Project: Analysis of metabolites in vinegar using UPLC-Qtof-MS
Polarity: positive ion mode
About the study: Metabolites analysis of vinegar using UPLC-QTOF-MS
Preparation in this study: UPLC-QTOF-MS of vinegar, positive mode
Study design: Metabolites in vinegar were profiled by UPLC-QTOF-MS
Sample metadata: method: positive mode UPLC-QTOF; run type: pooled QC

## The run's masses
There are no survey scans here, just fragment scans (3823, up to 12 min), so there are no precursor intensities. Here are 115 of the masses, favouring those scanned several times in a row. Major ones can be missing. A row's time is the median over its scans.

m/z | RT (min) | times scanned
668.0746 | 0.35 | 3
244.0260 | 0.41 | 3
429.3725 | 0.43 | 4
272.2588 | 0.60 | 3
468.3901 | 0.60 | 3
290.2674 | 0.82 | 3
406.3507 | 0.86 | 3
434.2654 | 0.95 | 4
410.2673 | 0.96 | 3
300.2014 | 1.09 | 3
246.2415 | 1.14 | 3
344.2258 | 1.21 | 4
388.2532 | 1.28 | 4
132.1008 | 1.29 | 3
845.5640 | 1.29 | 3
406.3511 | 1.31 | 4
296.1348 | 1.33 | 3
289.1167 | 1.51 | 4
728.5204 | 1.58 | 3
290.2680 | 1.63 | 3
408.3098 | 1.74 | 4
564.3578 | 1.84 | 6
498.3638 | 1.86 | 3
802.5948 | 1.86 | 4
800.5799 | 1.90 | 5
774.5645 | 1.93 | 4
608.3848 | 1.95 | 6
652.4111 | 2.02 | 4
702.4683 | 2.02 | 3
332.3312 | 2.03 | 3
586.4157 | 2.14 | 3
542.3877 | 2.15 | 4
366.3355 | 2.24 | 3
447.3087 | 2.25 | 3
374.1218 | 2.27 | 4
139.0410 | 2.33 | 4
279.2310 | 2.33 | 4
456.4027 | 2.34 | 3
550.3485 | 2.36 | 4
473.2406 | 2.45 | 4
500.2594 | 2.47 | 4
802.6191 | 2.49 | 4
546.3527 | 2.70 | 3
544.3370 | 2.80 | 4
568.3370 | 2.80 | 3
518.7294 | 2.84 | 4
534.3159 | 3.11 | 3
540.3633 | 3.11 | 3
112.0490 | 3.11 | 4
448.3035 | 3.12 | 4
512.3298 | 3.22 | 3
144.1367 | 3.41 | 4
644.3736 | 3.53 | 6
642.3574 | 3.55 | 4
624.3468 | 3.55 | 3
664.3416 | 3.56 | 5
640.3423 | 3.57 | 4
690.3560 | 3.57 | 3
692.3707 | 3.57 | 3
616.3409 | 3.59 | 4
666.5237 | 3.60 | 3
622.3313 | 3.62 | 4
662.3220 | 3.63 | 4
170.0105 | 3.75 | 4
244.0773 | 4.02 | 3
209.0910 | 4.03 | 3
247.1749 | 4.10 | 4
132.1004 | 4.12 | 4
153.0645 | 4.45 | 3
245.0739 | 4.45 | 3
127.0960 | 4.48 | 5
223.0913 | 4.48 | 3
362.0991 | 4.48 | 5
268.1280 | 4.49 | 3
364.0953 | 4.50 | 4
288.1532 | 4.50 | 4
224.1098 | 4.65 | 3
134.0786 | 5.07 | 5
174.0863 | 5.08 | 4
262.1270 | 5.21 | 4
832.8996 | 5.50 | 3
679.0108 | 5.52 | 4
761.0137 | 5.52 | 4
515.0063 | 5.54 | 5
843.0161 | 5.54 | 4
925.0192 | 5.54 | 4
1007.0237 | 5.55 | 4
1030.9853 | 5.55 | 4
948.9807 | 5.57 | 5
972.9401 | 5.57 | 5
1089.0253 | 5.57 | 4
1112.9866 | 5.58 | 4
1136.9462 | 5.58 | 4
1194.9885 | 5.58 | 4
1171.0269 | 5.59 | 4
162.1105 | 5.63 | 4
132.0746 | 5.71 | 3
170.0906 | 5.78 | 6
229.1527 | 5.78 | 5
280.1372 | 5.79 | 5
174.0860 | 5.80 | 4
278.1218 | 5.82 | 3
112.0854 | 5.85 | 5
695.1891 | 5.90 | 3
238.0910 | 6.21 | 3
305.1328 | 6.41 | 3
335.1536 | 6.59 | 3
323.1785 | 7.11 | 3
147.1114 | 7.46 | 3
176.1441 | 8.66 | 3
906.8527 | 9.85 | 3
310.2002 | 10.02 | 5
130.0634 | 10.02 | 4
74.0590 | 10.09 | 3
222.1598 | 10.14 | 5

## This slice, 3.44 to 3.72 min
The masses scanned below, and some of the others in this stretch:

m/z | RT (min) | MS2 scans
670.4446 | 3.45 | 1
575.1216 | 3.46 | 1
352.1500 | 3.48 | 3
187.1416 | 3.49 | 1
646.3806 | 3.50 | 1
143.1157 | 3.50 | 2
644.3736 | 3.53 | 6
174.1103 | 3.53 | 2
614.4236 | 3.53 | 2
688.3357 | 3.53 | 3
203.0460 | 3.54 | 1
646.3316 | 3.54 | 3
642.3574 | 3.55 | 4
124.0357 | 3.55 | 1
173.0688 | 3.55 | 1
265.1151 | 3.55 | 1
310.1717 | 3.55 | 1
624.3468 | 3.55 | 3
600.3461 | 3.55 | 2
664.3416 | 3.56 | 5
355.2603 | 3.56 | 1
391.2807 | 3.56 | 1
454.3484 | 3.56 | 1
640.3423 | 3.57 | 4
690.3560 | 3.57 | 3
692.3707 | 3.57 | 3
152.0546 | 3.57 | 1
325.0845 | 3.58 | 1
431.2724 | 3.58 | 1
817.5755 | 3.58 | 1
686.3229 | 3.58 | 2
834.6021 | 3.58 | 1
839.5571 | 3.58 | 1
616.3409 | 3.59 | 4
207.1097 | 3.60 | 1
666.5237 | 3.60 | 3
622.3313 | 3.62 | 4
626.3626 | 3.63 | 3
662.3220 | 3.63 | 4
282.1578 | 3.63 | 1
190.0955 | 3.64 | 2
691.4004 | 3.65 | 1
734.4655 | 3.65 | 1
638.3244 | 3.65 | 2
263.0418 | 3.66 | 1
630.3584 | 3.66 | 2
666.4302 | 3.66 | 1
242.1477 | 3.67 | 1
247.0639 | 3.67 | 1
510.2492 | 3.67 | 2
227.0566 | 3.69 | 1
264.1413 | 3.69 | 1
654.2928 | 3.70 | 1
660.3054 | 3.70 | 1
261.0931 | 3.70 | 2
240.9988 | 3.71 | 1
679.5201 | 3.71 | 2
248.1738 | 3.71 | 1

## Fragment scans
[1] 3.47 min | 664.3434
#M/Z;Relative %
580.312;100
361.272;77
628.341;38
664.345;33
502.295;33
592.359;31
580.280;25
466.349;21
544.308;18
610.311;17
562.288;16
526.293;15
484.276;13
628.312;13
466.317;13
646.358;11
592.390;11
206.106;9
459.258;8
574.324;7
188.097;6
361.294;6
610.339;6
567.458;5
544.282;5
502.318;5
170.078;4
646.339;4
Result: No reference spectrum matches. Candidate ion formulas, none certain: C38H50NO9+ 0.25. Neutral losses: 3 H2O to 610.311, C6H10O5 to 502.295.

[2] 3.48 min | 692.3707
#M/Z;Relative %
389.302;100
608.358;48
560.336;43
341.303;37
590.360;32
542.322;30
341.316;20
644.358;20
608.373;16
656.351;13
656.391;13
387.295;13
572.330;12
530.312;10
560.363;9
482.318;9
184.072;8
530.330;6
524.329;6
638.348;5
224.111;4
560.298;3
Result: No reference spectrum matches. Formula: undetermined. Neutral losses: HCl to 656.391, 2 H2O to 656.351.

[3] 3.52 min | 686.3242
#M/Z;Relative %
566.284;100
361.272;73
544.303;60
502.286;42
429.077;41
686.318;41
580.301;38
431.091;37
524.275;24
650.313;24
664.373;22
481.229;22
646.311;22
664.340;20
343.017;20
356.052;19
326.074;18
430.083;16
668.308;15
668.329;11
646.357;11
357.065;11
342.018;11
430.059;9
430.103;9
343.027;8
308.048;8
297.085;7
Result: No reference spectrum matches. Candidate ion formulas, none certain: C33H53NO12P+ 0.22. Neutral losses: C6H10O5 to 524.275.

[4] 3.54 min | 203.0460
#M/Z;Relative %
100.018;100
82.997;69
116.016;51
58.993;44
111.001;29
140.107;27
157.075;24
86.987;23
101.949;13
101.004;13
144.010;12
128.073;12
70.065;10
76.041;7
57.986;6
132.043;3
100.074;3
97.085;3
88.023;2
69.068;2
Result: Ion formula probably C7H11N2O3S+. The call may need more than this one scan. Estimated probability 0.59.
Candidates for C7H10N2O3S [M+H]+, with the chance of each:
  CC1=NC(C(=O)NCC(=O)O)CS1 (in silico) (10%)
  other (90%)
Peak formulas, by exact mass:
  58.993 C2H3S+
  70.065 C4H8N+
  101.004 C4H5OS+
  111.001 C4H3N2S+ (loss of C3H8O3)
  116.016 C4H6NOS+ (loss of C3H5NO2)
  144.010 C5H6NO2S+ (loss of C2H5NO)

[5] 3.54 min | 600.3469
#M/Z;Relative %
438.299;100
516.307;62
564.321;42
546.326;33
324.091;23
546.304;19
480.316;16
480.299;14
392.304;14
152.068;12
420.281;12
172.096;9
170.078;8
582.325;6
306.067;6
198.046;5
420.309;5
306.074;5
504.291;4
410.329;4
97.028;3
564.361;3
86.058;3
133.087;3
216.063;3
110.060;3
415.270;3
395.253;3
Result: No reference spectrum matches. Formula: undetermined. Neutral losses: C6H10O5 to 438.299, C6H12O6 to 420.281.

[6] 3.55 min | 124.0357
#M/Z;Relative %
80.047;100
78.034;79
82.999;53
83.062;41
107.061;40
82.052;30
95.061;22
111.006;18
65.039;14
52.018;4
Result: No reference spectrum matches. Formula: undetermined. Neutral losses: CO2 to 80.047. Small ions: 65.039 C5H5+.

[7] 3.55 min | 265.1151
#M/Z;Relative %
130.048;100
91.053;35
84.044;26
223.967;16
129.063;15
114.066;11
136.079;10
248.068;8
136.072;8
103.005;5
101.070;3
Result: Likely Phenylacetylglutamine, NC(=O)CCC(NC(=O)Cc1ccccc1)C(=O)O (C13H16N2O4, [M+H]+). Estimated probability 0.88. Likely class: Carboxylic acids and derivatives.
Candidates for C13H16N2O4 [M+H]+, with the chance of each:
  Phenylacetylglutamine, NC(=O)CCC(NC(=O)Cc1ccccc1)C(=O)O (88%)
  other (12%)
Peak formulas, by exact mass:
  84.044 C4H6NO+
  91.053 C7H7+ benzyl/tropylium
  129.063 C5H9N2O2+
  130.048 C5H8NO3+

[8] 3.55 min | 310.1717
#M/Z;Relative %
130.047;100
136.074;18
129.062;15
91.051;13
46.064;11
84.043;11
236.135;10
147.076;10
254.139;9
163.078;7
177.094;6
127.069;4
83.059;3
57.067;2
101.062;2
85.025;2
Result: Ion formula probably C15H24N3O4+. Much of the strong signal is not assigned to this ion.

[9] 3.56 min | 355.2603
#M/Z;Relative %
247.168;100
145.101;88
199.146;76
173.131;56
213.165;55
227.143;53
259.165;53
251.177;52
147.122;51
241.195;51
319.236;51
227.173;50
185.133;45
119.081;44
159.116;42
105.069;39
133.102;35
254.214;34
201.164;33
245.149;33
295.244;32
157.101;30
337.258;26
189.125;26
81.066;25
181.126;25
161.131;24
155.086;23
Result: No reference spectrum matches. Candidate ion formulas, none certain: C24H35O2+ 0.61. If C24H35O2+: assigned product ions: 259.165 C17H23O2+, 251.177 C19H23+, 247.168 C16H23O2+, 245.149 C16H21O2+, 241.195 C18H25+, 227.143 C16H19O+, 213.165 C16H21+, 201.164 C15H21+, 199.146 C15H19+, 189.125 C13H17O+, 185.133 C14H17+, 173.131 C13H17+, 161.131 C12H17+, 159.116 C12H15+, 157.101 C12H13+, 155.086 C12H11+, 145.101 C11H13+, 133.102 C10H13+, 105.069 C8H9+.

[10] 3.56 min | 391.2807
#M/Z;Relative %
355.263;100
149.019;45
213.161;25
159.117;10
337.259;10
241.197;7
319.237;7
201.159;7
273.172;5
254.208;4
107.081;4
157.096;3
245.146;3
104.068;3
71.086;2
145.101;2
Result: C24H39O4+; most likely C24H38O4 as [M+H]+. No structure assigned. Estimated probability 0.86. Likely class: Steroids and steroid derivatives.
Peak formulas, by exact mass:
  159.117 C12H15+
  213.161 C16H21+
  319.237 C24H31+
  355.263 C24H35O2+ (loss of 2 H2O)

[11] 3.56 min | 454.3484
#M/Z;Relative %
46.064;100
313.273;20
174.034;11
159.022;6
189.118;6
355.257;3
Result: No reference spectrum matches. Candidate ion formulas, none certain: C26H48NO5+ 0.74. If C26H48NO5+: peaks explained: 313.273 C19H37O3+, 46.064 C2H8N+.

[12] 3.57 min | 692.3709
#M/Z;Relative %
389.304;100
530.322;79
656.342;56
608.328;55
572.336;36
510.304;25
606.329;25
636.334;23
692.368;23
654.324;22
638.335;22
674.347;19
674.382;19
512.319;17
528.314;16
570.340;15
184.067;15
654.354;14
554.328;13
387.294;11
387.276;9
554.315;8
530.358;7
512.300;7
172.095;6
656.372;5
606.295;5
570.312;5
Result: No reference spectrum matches. Formula: undetermined. Neutral losses: 3 H2O to 638.335, C6H10O5 to 530.322.

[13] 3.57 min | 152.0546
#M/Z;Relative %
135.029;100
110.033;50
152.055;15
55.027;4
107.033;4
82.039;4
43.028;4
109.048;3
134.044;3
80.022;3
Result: Composition C5H6N5O+; not identified further. Estimated probability 1.00.
Peak formulas, by exact mass:
  55.027 C2H3N2+ (loss of C3H3N3O)
  82.039 C3H4N3+ (loss of C2H2N2O)
  107.033 C4H3N4+ (loss of CH3NO)
  110.033 C4H4N3O+ (loss of CH2N2)
  135.029 C5H3N4O+ (loss of NH3)
  152.055 C5H6N5O+ precursor

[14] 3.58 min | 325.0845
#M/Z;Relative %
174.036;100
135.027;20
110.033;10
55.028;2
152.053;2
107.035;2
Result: Likely guanine, Nc1nc(O)c2[nH]cnc2n1 (C5H5N5O, [2M+Na]+). This ion alone may not settle the call. Estimated probability 0.85.

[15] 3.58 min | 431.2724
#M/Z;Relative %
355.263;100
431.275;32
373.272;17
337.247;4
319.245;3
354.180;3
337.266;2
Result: Tentatively cholic acid, CC(CCC(=O)O)C1CCC2C3C(O)CC4CC(O)CCC4(C)C3CC(O)C12C (C24H40O5, [M+Na]+). Estimated probability 0.59. Likely class: Steroids and steroid derivatives.
Candidates for C24H40O5 [M+Na]+, with the chance of each:
  cholic acid, CC(CCC(=O)O)C1CCC2C3C(O)CC4CC(O)CCC4(C)C3CC(O)C12C (59%)
  avicholic acid, CC(CCC(=O)O)C1C(O)CC2C3C(O)CC4CC(O)CCC4(C)C3CCC21C (7%)
  3alpha,11beta,12beta-Trihydroxy-5beta-cholan-24-oic Acid, CC(CCC(=O)O)C1CCC2C3CCC4CC(O)CCC4(C)C3C(O)C(O)C12C (5%)
  1,3,12-Trihydroxycholan-24-oic acid, CC(CCC(=O)O)C1CCC2C3CCC4CC(O)CC(O)C4(C)C3CC(O)C12C (4%)
  CC(CCC(=O)O)C1CC2C3C(O)CC4CC(O)CCC4(C)C3CC(O)C2(C)C1 (4%)
  other (21%)
Peak formulas, by exact mass:
  355.263 C24H35O2+
  431.275 C24H40NaO5+ precursor

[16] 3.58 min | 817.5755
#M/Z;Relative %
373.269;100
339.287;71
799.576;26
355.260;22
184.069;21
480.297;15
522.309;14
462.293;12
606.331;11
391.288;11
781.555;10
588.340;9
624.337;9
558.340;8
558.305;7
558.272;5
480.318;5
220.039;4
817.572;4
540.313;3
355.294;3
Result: Comes out with scan 15, and together they fit one molecule, C24H40O5, as [M+Na]+ there and [2M+H]+ here. So this ion is probably C48H81O10+.
Peak formulas, by exact mass:
  339.287 C21H39O3+
  355.260 C24H35O2+
  373.269 C24H37O3+
  781.555 C48H77O8+ (loss of 2 H2O)
  799.576 C48H79O9+ (loss of H2O)
  817.572 C48H81O10+ precursor

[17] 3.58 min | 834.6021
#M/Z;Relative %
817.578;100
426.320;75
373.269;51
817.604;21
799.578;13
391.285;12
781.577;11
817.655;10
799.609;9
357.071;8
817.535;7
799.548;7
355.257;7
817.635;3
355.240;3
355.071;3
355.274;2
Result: Comes out with scan 15, and the two masses fit one molecule, C24H40O5, as [M+Na]+ there and [2M+NH4]+ here. So this ion is probably C48H84NO10+.
Peak formulas, by exact mass:
  355.257 C24H35O2+
  373.269 C24H37O3+
  426.320 C24H44NO5+
  781.577 C45H81O10+ (loss of C3H3N)
  817.578 C48H81O10+ (loss of NH3)

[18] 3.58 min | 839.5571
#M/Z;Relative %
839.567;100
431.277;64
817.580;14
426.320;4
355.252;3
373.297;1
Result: Appears at about the same time as scan 15, and together they fit one molecule, C24H40O5, as [M+Na]+ there and [2M+Na]+ here. That would make the ion C48H80NaO10+.

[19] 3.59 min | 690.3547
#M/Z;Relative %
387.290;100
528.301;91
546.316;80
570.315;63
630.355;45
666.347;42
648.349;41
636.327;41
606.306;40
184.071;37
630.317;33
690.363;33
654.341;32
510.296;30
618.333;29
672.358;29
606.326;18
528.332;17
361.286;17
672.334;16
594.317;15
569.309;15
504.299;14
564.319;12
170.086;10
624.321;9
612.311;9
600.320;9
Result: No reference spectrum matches. Formula: undetermined. Neutral losses: C2H2O to 648.349, 3 H2O to 636.327, C6H10O5 to 528.301, C6H12O6 to 510.296.

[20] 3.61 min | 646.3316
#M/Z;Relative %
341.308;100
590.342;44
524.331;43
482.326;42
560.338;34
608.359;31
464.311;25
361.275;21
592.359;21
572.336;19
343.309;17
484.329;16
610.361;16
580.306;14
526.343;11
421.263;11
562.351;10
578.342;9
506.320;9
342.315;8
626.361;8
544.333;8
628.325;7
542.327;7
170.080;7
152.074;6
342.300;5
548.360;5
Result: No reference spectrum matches. Candidate ion formulas, none certain: C38H48NO8+ 0.59; C33H48N3O10+ 0.08. If right, neutral C38H47NO8, [M+H]+. If C38H48NO8+: assigned ions: 628.325 C38H46NO7+, 590.342 C36H48NO6+, 580.306 C37H42NO5+, 572.336 C36H46NO5+, 562.351 C35H48NO5+, 560.338 C35H46NO5+, 544.333 C35H46NO4+, 542.327 C35H44NO4+, 506.320 C32H44NO4+, 482.326 C30H44NO4+, 464.311 C30H42NO3+, 342.315 C24H40N+, 170.080 C8H12NO3+. Neutral losses: C2H2O3 to 572.336.

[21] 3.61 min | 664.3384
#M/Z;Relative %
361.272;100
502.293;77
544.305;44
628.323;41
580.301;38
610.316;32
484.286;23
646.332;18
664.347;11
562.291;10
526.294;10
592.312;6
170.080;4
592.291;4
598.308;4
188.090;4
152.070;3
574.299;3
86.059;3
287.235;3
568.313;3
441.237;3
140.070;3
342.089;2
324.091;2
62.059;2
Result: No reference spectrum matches. Formula: undetermined. Neutral losses: H2O to 646.332, 2 H2O to 628.323.

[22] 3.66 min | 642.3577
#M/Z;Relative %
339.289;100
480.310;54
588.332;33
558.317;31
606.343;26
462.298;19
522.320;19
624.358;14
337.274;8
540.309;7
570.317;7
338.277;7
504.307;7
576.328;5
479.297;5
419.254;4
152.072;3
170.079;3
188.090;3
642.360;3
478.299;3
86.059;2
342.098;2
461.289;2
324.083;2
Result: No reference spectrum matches. Candidate ion formulas, none certain: C36H52NO9+ 0.14. Neutral losses: 3 H2O to 588.332, C6H10O5 to 480.310, C6H12O6 to 462.298.

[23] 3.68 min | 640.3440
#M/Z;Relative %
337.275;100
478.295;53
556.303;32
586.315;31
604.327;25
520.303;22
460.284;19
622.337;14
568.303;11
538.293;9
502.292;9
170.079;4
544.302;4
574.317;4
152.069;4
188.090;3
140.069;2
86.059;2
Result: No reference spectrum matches. Candidate ion formulas, none certain: C36H50NO9+ 0.52; C29H54NO14+ 0.31. If C36H50NO9+: assigned ions: 622.337 C36H48NO8+, 604.327 C36H46NO7+, 586.315 C36H44NO6+, 568.303 C36H42NO5+, 556.303 C35H42NO5+, 520.303 C32H42NO5+, 502.292 C32H40NO4+, 170.079 C8H12NO3+. Neutral losses: 2 H2O to 604.327, 3 H2O to 586.315, C6H10O5 to 478.295, C6H12O6 to 460.284.

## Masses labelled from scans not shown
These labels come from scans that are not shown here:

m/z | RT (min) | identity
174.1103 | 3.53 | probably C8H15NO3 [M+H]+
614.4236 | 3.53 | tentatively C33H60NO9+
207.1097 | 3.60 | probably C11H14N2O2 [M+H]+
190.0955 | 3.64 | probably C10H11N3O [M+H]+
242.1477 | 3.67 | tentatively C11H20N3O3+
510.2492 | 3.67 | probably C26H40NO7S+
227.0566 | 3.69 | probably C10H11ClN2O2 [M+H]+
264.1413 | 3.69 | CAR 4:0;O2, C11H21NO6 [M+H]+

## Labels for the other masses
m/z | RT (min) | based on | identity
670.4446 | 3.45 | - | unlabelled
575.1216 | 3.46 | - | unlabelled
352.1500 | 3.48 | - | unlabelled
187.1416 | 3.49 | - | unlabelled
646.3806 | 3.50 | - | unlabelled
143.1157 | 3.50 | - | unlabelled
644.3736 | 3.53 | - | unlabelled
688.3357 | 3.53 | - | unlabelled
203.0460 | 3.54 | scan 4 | tentatively C7H11N2O3S+
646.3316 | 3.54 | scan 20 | unlabelled
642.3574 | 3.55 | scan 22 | unlabelled
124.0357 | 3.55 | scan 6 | unlabelled
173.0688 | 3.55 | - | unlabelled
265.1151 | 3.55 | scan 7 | likely Phenylacetylglutamine, C13H16N2O4 [M+H]+
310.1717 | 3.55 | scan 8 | tentatively C15H24N3O4+ (the spectrum may be mixed)
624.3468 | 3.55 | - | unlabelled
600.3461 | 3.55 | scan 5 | unlabelled
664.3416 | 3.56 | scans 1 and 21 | unlabelled
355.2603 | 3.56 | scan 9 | unlabelled
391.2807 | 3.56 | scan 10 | probably C24H38O4 [M+H]+
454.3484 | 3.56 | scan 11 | unlabelled
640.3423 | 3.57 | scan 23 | unlabelled
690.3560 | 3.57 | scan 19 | unlabelled
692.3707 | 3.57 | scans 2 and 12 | unlabelled
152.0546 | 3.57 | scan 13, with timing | probably [M+H]+ of the molecule that gives 325.0845 (likely guanine)
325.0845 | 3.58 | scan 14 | likely guanine, C5H5N5O [2M+Na]+
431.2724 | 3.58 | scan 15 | tentatively cholic acid, C24H40O5 [M+Na]+
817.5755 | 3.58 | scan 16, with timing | probably [2M+H]+ of the molecule that gives 431.2724 (tentatively cholic acid)
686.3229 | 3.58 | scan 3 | unlabelled
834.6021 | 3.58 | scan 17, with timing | probably [2M+NH4]+ of the molecule that gives 431.2724 (tentatively cholic acid)
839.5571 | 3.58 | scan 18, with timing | probably [2M+Na]+ of the molecule that gives 431.2724 (tentatively cholic acid)
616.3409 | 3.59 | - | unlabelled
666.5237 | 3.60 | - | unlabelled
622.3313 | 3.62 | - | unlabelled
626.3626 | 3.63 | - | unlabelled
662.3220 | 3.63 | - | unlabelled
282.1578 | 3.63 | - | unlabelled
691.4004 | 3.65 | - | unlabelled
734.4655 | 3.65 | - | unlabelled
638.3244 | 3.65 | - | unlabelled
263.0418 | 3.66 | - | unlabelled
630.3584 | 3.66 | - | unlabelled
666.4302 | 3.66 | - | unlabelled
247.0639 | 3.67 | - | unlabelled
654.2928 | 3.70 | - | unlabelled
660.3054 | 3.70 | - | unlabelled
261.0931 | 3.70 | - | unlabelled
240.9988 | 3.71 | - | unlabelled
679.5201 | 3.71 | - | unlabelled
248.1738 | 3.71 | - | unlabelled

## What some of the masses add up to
- At 3.58 min, 2 masses probably come from one molecule, likely guanine (C5H5N5O): 325.0845 [2M+Na]+ and 152.0546 [M+H]+.
- At 3.58 min, 4 masses probably come from one molecule, tentatively cholic acid (C24H40O5): 431.2724 [M+Na]+, 817.5755 [2M+H]+, 839.5571 [2M+Na]+ and 834.6021 [2M+NH4]+.